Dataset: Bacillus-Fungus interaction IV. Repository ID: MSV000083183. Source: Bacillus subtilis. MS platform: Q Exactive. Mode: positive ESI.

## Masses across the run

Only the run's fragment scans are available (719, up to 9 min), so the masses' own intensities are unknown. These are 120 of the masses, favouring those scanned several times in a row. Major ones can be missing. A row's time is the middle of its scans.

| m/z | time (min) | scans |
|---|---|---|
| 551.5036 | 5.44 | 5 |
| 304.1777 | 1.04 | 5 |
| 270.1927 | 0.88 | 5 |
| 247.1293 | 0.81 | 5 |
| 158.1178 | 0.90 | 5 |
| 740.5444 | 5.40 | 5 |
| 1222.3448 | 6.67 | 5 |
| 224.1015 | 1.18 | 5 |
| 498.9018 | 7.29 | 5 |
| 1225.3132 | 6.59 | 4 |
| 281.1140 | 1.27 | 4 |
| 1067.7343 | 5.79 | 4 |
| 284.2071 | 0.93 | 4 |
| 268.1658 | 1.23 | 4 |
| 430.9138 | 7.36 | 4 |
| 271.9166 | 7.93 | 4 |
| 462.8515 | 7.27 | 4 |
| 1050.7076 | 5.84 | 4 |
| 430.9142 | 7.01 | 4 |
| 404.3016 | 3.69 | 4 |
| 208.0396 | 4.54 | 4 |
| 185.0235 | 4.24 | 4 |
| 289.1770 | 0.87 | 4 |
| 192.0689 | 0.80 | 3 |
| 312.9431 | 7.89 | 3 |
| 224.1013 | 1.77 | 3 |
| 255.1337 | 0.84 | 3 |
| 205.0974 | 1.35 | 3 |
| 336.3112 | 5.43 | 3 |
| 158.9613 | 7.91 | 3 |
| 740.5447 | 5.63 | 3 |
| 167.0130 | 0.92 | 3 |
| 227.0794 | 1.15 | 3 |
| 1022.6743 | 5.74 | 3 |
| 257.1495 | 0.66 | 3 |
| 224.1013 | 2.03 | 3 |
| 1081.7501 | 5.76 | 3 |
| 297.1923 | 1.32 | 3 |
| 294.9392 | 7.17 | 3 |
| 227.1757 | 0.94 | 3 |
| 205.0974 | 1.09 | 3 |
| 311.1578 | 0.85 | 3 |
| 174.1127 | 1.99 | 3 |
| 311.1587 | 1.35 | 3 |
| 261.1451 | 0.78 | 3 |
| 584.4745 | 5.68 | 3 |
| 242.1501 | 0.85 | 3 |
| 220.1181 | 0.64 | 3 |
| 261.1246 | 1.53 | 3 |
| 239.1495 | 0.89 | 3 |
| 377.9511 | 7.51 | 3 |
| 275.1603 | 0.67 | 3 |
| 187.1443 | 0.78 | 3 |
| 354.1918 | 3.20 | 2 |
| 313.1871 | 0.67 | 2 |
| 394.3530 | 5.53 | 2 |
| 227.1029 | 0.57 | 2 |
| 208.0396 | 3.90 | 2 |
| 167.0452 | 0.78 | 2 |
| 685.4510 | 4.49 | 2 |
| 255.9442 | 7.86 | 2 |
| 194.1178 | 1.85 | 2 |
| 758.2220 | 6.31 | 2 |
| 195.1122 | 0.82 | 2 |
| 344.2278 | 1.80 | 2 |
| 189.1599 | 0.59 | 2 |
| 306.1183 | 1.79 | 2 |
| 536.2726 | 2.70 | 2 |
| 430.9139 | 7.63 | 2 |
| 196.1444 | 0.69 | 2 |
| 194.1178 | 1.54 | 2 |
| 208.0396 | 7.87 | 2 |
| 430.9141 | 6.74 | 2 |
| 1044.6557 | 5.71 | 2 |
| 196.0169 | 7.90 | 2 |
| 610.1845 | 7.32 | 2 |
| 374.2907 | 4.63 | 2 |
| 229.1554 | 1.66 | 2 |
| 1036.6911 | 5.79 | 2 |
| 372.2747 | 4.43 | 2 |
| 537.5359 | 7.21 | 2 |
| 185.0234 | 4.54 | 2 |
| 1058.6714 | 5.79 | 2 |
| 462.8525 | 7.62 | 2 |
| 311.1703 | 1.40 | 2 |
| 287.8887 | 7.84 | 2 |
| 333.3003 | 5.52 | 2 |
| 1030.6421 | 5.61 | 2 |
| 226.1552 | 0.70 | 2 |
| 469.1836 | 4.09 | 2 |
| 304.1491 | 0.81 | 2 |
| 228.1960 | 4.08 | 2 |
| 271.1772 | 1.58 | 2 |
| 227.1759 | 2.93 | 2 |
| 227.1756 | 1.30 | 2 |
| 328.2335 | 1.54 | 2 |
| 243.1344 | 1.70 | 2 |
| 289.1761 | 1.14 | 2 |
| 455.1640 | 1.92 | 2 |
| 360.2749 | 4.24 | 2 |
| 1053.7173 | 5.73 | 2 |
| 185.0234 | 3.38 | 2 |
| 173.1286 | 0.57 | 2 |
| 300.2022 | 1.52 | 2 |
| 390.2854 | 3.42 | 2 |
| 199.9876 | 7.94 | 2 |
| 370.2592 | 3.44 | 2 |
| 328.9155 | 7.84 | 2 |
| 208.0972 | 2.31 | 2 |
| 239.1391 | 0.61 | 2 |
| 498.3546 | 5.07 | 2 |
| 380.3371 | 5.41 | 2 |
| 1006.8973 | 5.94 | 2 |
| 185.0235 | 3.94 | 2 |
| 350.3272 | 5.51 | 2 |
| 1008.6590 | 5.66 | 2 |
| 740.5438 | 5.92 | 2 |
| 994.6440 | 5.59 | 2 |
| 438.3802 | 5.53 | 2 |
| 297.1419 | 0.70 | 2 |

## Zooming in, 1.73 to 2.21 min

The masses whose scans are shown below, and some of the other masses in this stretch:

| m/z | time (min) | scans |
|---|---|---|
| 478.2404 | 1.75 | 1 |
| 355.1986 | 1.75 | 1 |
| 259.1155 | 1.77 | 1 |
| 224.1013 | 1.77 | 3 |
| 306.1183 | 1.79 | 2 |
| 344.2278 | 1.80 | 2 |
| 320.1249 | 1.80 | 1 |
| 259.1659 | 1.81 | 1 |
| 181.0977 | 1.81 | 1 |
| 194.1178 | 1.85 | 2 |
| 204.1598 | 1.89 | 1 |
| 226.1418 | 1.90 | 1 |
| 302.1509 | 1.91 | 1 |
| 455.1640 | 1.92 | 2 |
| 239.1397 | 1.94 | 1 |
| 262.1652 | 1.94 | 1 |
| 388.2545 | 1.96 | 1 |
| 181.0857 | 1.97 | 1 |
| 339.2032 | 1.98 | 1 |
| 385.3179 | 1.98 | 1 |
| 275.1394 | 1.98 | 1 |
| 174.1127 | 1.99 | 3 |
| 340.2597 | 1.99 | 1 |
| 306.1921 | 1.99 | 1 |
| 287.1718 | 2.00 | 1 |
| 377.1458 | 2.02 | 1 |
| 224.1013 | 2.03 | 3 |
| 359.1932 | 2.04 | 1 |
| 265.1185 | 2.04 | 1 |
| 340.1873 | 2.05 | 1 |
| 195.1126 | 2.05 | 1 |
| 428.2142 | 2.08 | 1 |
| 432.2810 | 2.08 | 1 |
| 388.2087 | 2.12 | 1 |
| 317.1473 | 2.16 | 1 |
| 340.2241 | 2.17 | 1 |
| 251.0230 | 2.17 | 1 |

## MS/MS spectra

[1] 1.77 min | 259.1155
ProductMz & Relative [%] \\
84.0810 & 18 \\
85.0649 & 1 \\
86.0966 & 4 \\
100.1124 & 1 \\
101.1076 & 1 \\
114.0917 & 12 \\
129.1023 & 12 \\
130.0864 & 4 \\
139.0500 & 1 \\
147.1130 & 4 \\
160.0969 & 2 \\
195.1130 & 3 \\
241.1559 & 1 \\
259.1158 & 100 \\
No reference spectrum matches. Formula candidates: C8H15N6O4+, score 0.09. Small ions: 147.1130 C6H15N2O2+, 139.0500 C6H7N2O2+, 130.0864 C6H12NO2+, 114.0917 C6H12NO+, 101.1076 C5H13N2+, 100.1124 C6H14N+, 86.0966 C5H12N+, 85.0649 C5H9O+, 84.0810 C5H10N+. Commonly read as 86.0966 (leucine or isoleucine immonium), 84.0810 (lysine or pipecolate immonium), though other structures fit.

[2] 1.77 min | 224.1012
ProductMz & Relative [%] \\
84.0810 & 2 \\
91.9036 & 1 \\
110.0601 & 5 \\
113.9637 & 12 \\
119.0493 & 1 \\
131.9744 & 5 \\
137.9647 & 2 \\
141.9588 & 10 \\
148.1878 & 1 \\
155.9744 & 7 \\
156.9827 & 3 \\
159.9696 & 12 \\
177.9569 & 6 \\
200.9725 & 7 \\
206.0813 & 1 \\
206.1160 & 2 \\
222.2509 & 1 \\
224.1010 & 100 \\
Likely inorganic or metal-containing ion. Estimated probability 0.80.

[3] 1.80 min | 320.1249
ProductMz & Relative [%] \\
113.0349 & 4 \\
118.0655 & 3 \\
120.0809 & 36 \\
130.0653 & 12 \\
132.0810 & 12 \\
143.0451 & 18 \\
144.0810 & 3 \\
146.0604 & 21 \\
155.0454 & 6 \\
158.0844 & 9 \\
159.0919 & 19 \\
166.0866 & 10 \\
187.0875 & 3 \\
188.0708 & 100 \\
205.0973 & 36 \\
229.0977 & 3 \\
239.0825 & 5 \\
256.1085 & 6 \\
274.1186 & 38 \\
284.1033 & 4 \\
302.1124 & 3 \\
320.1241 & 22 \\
Tentatively NC(CC(=O)NC(Cc1c[nH]c2ccccc12)C(=O)O)C(=O)O or a related isomer (C15H17N3O5, [M+H]+). Estimated probability 0.52. Class: Carboxylic acids and derivatives.
Candidates for C15H17N3O5 [M+H]+, with the chance of each: NC(CC(=O)NC(Cc1c[nH]c2ccccc12)C(=O)O)C(=O)O (0.40) | aspartyltryptophan, NC(CC(=O)O)C(=O)NC(Cc1c[nH]c2ccccc12)C(=O)O (0.21) | none of these (0.39)
Peaks: 113.0349 C4H5N2O2+ | 120.0809 C8H10N+ | 130.0653 C9H8N+ | 132.0810 C9H10N+ | 143.0451 C5H7N2O3+ | 146.0604 C9H8NO+ | 155.0454 C6H7N2O3+ | 159.0919 C10H11N2+ | 166.0866 C9H12NO2+ | 188.0708 C11H10NO2+ | 205.0973 C11H13N2O2+ | 239.0825 C14H11N2O2+ | 256.1085 C14H14N3O2+ | 274.1186 C14H16N3O3+ | 284.1033 C15H14N3O3+ | 320.1241 C15H18N3O5+ (precursor)

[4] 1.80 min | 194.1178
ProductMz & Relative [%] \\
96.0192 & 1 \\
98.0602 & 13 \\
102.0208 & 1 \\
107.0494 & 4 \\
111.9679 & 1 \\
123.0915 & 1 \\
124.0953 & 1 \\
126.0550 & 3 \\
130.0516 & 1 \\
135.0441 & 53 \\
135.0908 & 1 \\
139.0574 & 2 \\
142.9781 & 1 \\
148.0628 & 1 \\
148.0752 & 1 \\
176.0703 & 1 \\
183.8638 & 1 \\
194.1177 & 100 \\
Composition C11H16NO2+; not identified further. Estimated probability 1.00.
Peaks: 98.0602 C5H8NO+ | 107.0494 C7H7O+ | 126.0550 C6H8NO2+ | 135.0441 C8H7O2+ | 194.1177 C11H16NO2+ (precursor)

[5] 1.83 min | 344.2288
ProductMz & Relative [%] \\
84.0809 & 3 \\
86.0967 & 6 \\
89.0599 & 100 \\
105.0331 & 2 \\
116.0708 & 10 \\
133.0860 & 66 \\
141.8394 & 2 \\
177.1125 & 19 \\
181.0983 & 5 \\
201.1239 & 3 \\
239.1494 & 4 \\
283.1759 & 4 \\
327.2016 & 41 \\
C14H30O8, seen as [M+NH4]+; assigned to heptaethylene glycol, OCCOCCOCCOCCOCCOCCOCCO. Estimated probability 0.95.
Candidates for C14H30O8 [M+NH4]+, with the chance of each: heptaethylene glycol, OCCOCCOCCOCCOCCOCCOCCO (0.95) | none of these (0.05)
Peaks: 89.0599 C4H9O2+ (piece *CCOCCO) | 133.0860 C6H13O3+ (piece *CCOCCOCCO) | 177.1125 C8H17O4+ (piece *CCOCCOCCOCCO) | 239.1494 C10H23O6+ (piece *OCCOCCOCCOCCOCCO) | 283.1759 C12H27O7+ (piece *OCCOCCOCCOCCOCCOCCO) | 327.2016 C14H31O8+

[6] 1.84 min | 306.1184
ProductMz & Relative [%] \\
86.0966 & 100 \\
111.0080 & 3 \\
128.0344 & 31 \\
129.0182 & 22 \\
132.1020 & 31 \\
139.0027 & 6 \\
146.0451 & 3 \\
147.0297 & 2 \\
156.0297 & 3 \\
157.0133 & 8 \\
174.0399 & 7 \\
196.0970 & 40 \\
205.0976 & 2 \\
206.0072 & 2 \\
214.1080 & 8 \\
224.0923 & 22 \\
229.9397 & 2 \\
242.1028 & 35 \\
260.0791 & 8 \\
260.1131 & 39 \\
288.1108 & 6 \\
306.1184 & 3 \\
Composition C12H20NO8+; not identified further. Estimated probability 1.00.
Peaks: 86.0966 C5H12N+ | 128.0344 C5H6NO3+ | 129.0182 C5H5O4+ | 132.1020 C6H14NO2+ | 157.0133 C6H5O5+ | 174.0399 C6H8NO5+ | 196.0970 C10H14NO3+ | 214.1080 C10H16NO4+ | 224.0923 C11H14NO4+ | 242.1028 C11H16NO5+ | 260.1131 C11H18NO6+ | 306.1184 C12H20NO8+ (precursor)

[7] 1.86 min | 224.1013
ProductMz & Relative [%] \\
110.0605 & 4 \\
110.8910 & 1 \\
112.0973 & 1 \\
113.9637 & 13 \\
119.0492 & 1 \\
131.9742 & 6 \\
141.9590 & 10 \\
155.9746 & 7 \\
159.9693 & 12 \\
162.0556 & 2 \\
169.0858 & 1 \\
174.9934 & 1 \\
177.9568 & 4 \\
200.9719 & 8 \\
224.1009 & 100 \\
Likely inorganic or metal-containing ion. Estimated probability 0.80.

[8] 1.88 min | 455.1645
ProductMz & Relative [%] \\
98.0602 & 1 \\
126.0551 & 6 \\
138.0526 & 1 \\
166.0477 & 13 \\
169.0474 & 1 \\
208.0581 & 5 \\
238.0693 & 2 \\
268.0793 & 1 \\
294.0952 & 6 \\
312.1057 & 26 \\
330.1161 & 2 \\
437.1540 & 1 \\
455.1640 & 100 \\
Tentative composition C18H28N2NaO10+. Estimated probability 0.66.
Candidates for C18H28N2O10 [M+Na]+, with the chance of each: O=C(CN1CCCC1=O)OCC(O)C(O)C(O)C(O)COC(=O)CN1CCCC1=O (in silico) (0.13) | none of these (0.87)
Peaks: 98.0602 C5H8NO+ | 126.0551 C6H8NO2+ | 166.0477 C6H9NNaO3+ | 169.0474 C6H10NaO4+ | 208.0581 C8H11NNaO4+ | 238.0693 C9H13NNaO5+ | 268.0793 C10H15NNaO6+ | 294.0952 C12H17NNaO6+ | 312.1057 C12H19NNaO7+ | 330.1161 C12H21NNaO8+ | 455.1640 C18H28N2NaO10+ (precursor)

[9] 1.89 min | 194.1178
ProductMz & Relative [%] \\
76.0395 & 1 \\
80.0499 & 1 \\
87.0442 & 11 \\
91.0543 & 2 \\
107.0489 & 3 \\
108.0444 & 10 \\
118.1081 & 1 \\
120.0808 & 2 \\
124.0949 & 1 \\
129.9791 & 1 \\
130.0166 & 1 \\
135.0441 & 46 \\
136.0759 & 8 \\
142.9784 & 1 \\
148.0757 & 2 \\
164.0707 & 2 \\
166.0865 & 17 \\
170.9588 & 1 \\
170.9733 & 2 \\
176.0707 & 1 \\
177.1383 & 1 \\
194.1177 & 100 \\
Ion C11H16NO2+, likely [M+H]+ of C11H15NO2; structure open. Estimated probability 0.82.
Candidates, with the chance of each: isoproterenol, CC(C)NCC(O)c1ccc(O)c(O)c1 as [M+H-H2O]+ (0.05) | 2-phenyl-2-(propylamino)acetic acid, CCCNC(C(=O)O)c1ccccc1 as [M+H]+ (0.05) | 2-phenyl-2-(propan-2-ylamino)acetic acid, CC(C)NC(C(=O)O)c1ccccc1 as [M+H]+ (0.03) | none of these (0.87)
Peaks: 87.0442 C4H7O2+ | 107.0489 C7H7O+ | 108.0444 C6H6NO+ | 120.0808 C8H10N+ | 135.0441 C8H7O2+ | 136.0759 C8H10NO+ | 148.0757 C9H10NO+ | 166.0865 C9H12NO2+ | 194.1177 C11H16NO2+ (precursor)

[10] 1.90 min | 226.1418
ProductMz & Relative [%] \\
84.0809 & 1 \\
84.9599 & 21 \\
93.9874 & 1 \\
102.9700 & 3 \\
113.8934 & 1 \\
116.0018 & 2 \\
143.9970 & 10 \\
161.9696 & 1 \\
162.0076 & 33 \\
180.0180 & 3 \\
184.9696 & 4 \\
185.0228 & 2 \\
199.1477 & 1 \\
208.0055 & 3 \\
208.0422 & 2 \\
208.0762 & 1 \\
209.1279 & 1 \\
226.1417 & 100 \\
Composition C10H21NNaO3+; not identified further. Another ion of the same compound would help confirm this.

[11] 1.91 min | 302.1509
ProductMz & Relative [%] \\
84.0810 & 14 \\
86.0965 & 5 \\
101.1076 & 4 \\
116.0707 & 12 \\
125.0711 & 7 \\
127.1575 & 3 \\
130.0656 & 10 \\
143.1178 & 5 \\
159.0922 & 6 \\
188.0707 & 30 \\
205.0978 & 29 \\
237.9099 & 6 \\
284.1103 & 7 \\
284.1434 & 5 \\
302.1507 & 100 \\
Tentatively prolyltryptophan, O=C(O)C(Cc1c[nH]c2ccccc12)NC(=O)C1CCCN1 or a related isomer (C16H19N3O3, [M+H]+). Estimated probability 0.65. Class: Carboxylic acids and derivatives.
Peaks: 84.0810 C5H10N+ | 86.0965 C5H12N+ | 101.1076 C5H13N2+ | 116.0707 C5H10NO2+ | 125.0711 C6H9N2O+ | 130.0656 C9H8N+ | 143.1178 C7H15N2O+ | 159.0922 C10H11N2+ | 188.0707 C11H10NO2+ | 205.0978 C11H13N2O2+ | 302.1507 C16H20N3O3+ (precursor)

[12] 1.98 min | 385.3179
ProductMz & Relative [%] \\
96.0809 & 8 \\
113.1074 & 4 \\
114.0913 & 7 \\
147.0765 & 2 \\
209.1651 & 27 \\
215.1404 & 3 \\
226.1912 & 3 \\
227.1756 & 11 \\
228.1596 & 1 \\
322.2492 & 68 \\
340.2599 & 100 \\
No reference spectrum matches. Formula candidates: C20H41N4O3+, score 0.69. Top candidate: [M+H]+ of C20H40N4O3. If C20H41N4O3+: assigned product ions: 340.2599 C18H34N3O3+, 322.2492 C18H32N3O2+, 227.1756 C12H23N2O2+, 209.1651 C12H21N2O+, 114.0913 C6H12NO+, 113.1074 C6H13N2+, 96.0809 C6H10N+. Precursor loses C2H7N to 340.2599.

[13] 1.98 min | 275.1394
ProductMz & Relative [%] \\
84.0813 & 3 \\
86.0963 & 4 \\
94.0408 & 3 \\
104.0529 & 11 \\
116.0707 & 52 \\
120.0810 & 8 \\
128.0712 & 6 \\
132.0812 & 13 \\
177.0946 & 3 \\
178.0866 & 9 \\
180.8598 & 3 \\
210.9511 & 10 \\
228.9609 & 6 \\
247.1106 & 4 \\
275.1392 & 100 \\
Tentatively O=C(O)C1CCCN1C(=O)C1CNc2ccccc2C1 (C15H18N2O3, [M+H]+). Estimated probability 0.66.
Candidates for C15H18N2O3 [M+H]+, with the chance of each: O=C(O)C1CCCN1C(=O)C1CNc2ccccc2C1 (0.66) | O=C(O)C1CCCN1C(=O)C1Cc2ccccc2CN1 (0.06) | none of these (0.28)
Peaks: 84.0813 C5H10N+ | 86.0963 C5H12N+ | 116.0707 C5H10NO2+ | 120.0810 C8H10N+ | 128.0712 C6H10NO2+ | 132.0812 C9H10N+ | 178.0866 C10H12NO2+ | 275.1392 C15H19N2O3+ (precursor)

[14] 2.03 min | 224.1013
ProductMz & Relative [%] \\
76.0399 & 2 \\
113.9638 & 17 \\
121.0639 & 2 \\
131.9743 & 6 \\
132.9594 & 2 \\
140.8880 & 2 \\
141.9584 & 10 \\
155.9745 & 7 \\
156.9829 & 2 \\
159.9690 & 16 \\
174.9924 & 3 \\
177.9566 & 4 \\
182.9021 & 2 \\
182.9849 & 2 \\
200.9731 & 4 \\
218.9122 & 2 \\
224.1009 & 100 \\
Likely inorganic or metal-containing ion. Estimated probability 0.80.

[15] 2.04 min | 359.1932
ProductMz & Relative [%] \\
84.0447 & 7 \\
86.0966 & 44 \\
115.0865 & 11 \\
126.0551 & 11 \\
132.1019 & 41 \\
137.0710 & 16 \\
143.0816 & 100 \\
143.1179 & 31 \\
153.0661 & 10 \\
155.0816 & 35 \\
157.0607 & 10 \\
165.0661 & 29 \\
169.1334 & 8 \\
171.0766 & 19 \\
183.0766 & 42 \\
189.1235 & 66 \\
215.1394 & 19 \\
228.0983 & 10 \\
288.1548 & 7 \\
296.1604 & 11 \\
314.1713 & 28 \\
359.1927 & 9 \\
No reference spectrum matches. Formula candidates: C15H27N4O6+, score 0.80. Top candidate: [M+H]+ of C15H26N4O6. If C15H27N4O6+: fragment formulas: 314.1713 C14H24N3O5+, 296.1604 C14H22N3O4+, 288.1548 C12H22N3O5+, 228.0983 C9H14N3O4+, 215.1394 C10H19N2O3+, 189.1235 C8H17N2O3+, 183.0766 C8H11N2O3+, 171.0766 C7H11N2O3+, 169.1334 C9H17N2O+, 165.0661 C8H9N2O2+, 157.0607 C6H9N2O3+, 155.0816 C7H11N2O2+, 153.0661 C7H9N2O2+, 143.1179 C7H15N2O+, 143.0816 C6H11N2O2+, 137.0710 C7H9N2O+, 132.1019 C6H14NO2+, 126.0551 C6H8NO2+, 115.0865 C5H11N2O+, 86.0966 C5H12N+, 84.0447 C4H6NO+. Precursor loses CH3NO to 314.1713.

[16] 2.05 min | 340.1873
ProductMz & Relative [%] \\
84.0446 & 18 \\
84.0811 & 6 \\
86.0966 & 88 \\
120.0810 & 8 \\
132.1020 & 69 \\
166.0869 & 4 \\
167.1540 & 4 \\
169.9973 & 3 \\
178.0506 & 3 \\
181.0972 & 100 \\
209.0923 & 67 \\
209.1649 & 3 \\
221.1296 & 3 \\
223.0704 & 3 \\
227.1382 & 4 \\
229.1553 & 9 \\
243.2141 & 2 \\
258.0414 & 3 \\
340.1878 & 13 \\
Ion C16H26N3O5+, likely [M+H]+ of C16H25N3O5; structure open. Estimated probability 0.73.
Candidates for C16H25N3O5 [M+H]+, with the chance of each: CC(C)CC(NC(=O)C1CCCN1C(=O)C1CCC(=O)N1)C(=O)O (in silico) (0.08) | CCC(C)C(NC(=O)C1CCCN1C(=O)C1CCC(=O)N1)C(=O)O (in silico) (0.06) | none of these (0.86)
Peaks: 84.0446 C4H6NO+ | 84.0811 C5H10N+ | 86.0966 C5H12N+ | 120.0810 C8H10N+ | 132.1020 C6H14NO2+ | 181.0972 C9H13N2O2+ | 209.0923 C10H13N2O3+ | 229.1553 C11H21N2O3+ | 340.1878 C16H26N3O5+ (precursor)

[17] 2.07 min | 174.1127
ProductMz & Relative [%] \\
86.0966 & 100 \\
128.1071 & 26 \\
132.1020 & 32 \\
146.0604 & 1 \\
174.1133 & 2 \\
Tentatively N-acetyl-l-leucine, CC(=O)NC(CC(C)C)C(=O)O or a related isomer (C8H15NO3, [M+H]+). Estimated probability 0.63.
Peaks: 86.0966 C5H12N+ | 128.1071 C7H14NO+ | 132.1020 C6H14NO2+ | 174.1133 C8H16NO3+ (precursor)

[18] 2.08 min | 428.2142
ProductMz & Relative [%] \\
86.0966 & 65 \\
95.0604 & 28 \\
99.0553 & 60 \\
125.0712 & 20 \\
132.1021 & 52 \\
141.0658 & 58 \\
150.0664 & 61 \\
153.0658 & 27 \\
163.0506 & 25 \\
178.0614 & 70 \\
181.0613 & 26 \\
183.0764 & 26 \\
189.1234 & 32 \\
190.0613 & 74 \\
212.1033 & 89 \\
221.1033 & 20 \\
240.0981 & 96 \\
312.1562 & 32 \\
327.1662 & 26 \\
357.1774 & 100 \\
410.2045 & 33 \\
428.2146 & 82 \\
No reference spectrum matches. Formula candidates: C18H30N5O7+, score 0.47. Precursor loses H2O to 410.2045. Small ions: 141.0658 C6H9N2O2+, 132.1021 C6H14NO2+, 125.0712 C6H9N2O+, 99.0553 C4H7N2O+, 95.0604 C5H7N2+, 86.0966 C5H12N+. Commonly read as 86.0966 (leucine or isoleucine immonium), though other structures fit.

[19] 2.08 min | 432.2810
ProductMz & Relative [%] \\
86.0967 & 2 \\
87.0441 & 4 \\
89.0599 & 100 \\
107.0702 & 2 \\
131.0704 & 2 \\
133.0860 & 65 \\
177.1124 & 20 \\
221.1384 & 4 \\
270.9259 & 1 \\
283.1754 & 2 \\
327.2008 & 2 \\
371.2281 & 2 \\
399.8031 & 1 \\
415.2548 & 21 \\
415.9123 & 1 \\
Likely Nonaethylene glycol, OCCOCCOCCOCCOCCOCCOCCOCCOCCO (C18H38O10, [M+NH4]+). Estimated probability 0.88. Class: Organooxygen compounds.
Candidates for C18H38O10 [M+NH4]+, with the chance of each: Nonaethylene glycol, OCCOCCOCCOCCOCCOCCOCCOCCOCCO (0.88) | none of these (0.12)
Peaks: 89.0599 C4H9O2+ (piece *CCOCCO) | 133.0860 C6H13O3+ (piece *CCOCCOCCO) | 177.1124 C8H17O4+ (piece *CCOCCOCCOCCO) | 415.2548 C18H39O10+

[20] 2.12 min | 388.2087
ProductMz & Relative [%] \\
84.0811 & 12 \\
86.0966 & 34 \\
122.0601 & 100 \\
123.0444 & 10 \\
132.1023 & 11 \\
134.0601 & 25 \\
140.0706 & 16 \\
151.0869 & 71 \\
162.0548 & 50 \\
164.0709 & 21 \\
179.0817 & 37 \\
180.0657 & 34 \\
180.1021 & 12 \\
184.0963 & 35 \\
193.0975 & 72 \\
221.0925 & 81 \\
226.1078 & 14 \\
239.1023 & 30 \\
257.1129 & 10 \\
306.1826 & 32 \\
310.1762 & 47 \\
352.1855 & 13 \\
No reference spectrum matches. Formula candidates: C17H30N3O7+, score 0.34. Small ions: 151.0869 C8H11N2O+, 140.0706 C7H10NO2+, 132.1023 C6H14NO2+, 123.0444 C7H7O2+, 86.0966 C5H12N+, 84.0811 C5H10N+. Commonly read as 86.0966 (leucine or isoleucine immonium), though other structures fit.

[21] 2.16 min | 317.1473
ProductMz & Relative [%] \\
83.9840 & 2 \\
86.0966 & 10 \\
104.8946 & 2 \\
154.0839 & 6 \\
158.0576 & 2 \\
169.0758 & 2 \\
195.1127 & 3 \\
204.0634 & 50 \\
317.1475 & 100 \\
Tentatively Ile-Tyr, CCC(C)C(N)C(=O)NC(Cc1ccc(O)cc1)C(=O)O or a related isomer (C15H22N2O4, [M+Na]+). Estimated probability 0.60. Class: Carboxylic acids and derivatives.
Candidates for C15H22N2O4 [M+Na]+, with the chance of each: Ile-Tyr, CCC(C)C(N)C(=O)NC(Cc1ccc(O)cc1)C(=O)O (0.21) | H-Leu-Tyr-OH, CC(C)CC(N)C(=O)NC(Cc1ccc(O)cc1)C(=O)O (0.19) | none of these (0.60)
Peaks: 86.0966 C5H12N+ | 154.0839 C6H13NNaO2+ | 158.0576 C8H9NNaO+ | 195.1127 C10H15N2O2+ | 204.0634 C9H11NNaO3+ | 317.1475 C15H22N2NaO4+ (precursor)

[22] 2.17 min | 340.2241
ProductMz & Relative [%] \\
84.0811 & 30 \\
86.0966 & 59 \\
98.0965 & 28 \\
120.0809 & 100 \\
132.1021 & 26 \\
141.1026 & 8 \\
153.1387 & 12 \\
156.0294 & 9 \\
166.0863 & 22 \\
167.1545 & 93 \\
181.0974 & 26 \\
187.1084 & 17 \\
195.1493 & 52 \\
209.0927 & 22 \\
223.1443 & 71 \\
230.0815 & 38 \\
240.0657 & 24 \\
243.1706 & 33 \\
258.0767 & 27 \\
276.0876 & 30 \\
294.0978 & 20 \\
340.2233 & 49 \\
Ion C17H30N3O4+, likely [M+H]+ of C17H29N3O4; structure open. Estimated probability 0.82.
Peaks: 84.0811 C5H10N+ | 86.0966 C5H12N+ | 98.0965 C6H12N+ | 120.0809 C8H10N+ | 132.1021 C6H14NO2+ | 141.1026 C7H13N2O+ | 153.1387 C9H17N2+ | 156.0294 C6H6NO4+ | 166.0863 C9H12NO2+ | 167.1545 C10H19N2+ | 181.0974 C9H13N2O2+ | 187.1084 C8H15N2O3+ | 195.1493 C11H19N2O+ | 209.0927 C10H13N2O3+ | 223.1443 C12H19N2O2+ | 243.1706 C12H23N2O3+ | 340.2233 C17H30N3O4+ (precursor)

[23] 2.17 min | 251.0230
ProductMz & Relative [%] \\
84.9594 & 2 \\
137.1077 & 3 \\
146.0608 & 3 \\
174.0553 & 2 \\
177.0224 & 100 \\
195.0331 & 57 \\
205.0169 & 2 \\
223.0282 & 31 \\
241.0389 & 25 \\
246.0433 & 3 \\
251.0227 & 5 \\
Probably not a sample metabolite as such: calcium adduct ion, CaC10H11O5+. Estimated probability 0.95.

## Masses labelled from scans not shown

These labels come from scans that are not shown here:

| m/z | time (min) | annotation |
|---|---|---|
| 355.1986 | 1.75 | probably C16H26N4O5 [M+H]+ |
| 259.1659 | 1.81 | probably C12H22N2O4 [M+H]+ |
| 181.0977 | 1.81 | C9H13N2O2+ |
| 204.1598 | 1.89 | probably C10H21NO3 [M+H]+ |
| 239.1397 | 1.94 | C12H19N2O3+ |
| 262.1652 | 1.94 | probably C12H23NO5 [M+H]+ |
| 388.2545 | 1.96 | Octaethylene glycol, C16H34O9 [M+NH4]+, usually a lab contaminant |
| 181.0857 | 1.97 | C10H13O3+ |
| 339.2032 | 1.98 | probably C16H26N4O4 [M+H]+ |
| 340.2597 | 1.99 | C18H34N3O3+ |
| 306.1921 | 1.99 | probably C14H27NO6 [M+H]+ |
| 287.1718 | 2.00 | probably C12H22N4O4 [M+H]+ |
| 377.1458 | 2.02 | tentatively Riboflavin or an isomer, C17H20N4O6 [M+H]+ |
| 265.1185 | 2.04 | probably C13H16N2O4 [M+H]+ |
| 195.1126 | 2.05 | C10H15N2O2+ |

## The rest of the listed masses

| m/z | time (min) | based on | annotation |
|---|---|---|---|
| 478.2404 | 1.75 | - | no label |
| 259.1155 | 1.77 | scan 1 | no label |
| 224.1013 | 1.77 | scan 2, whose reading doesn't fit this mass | no label |
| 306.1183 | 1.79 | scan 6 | C12H20NO8+ |
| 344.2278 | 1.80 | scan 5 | heptaethylene glycol, C14H30O8 [M+NH4]+, usually a lab contaminant |
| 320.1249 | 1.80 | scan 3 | tentatively NC(CC(=O)NC(Cc1c[nH]c2ccccc12)C(=O)O)C(=O)O or an isomer, C15H17N3O5 [M+H]+ |
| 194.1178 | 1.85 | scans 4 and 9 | probably C11H15NO2 [M+H]+ |
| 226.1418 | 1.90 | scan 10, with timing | probably [M+Na]+ of the molecule that gives 204.1598 (C10H21NO3) |
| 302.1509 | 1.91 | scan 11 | tentatively prolyltryptophan or an isomer, C16H19N3O3 [M+H]+ |
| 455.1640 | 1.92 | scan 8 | tentatively C18H28N2NaO10+ |
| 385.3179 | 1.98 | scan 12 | no label |
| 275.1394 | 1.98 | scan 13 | tentatively O=C(O)C1CCCN1C(=O)C1CNc2ccccc2C1, C15H18N2O3 [M+H]+ |
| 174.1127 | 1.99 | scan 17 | tentatively N-acetyl-l-leucine or an isomer, C8H15NO3 [M+H]+ |
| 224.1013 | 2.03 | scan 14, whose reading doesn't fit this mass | no label |
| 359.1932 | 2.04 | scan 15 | no label |
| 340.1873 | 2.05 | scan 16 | probably C16H25N3O5 [M+H]+ |
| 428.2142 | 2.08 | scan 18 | no label |
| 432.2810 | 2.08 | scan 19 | likely Nonaethylene glycol, C18H38O10 [M+NH4]+, usually a lab contaminant |
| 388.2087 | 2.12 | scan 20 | no label |
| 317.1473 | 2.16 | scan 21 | tentatively Ile-Tyr or an isomer, C15H22N2O4 [M+Na]+ |
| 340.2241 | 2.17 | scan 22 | probably C17H29N3O4 [M+H]+ |
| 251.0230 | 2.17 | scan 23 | probably a calcium adduct ion |

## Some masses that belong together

- At 1.89 min, 2 masses probably come from one molecule, C10H21NO3: 204.1598 [M+H]+ and 226.1418 [M+Na]+.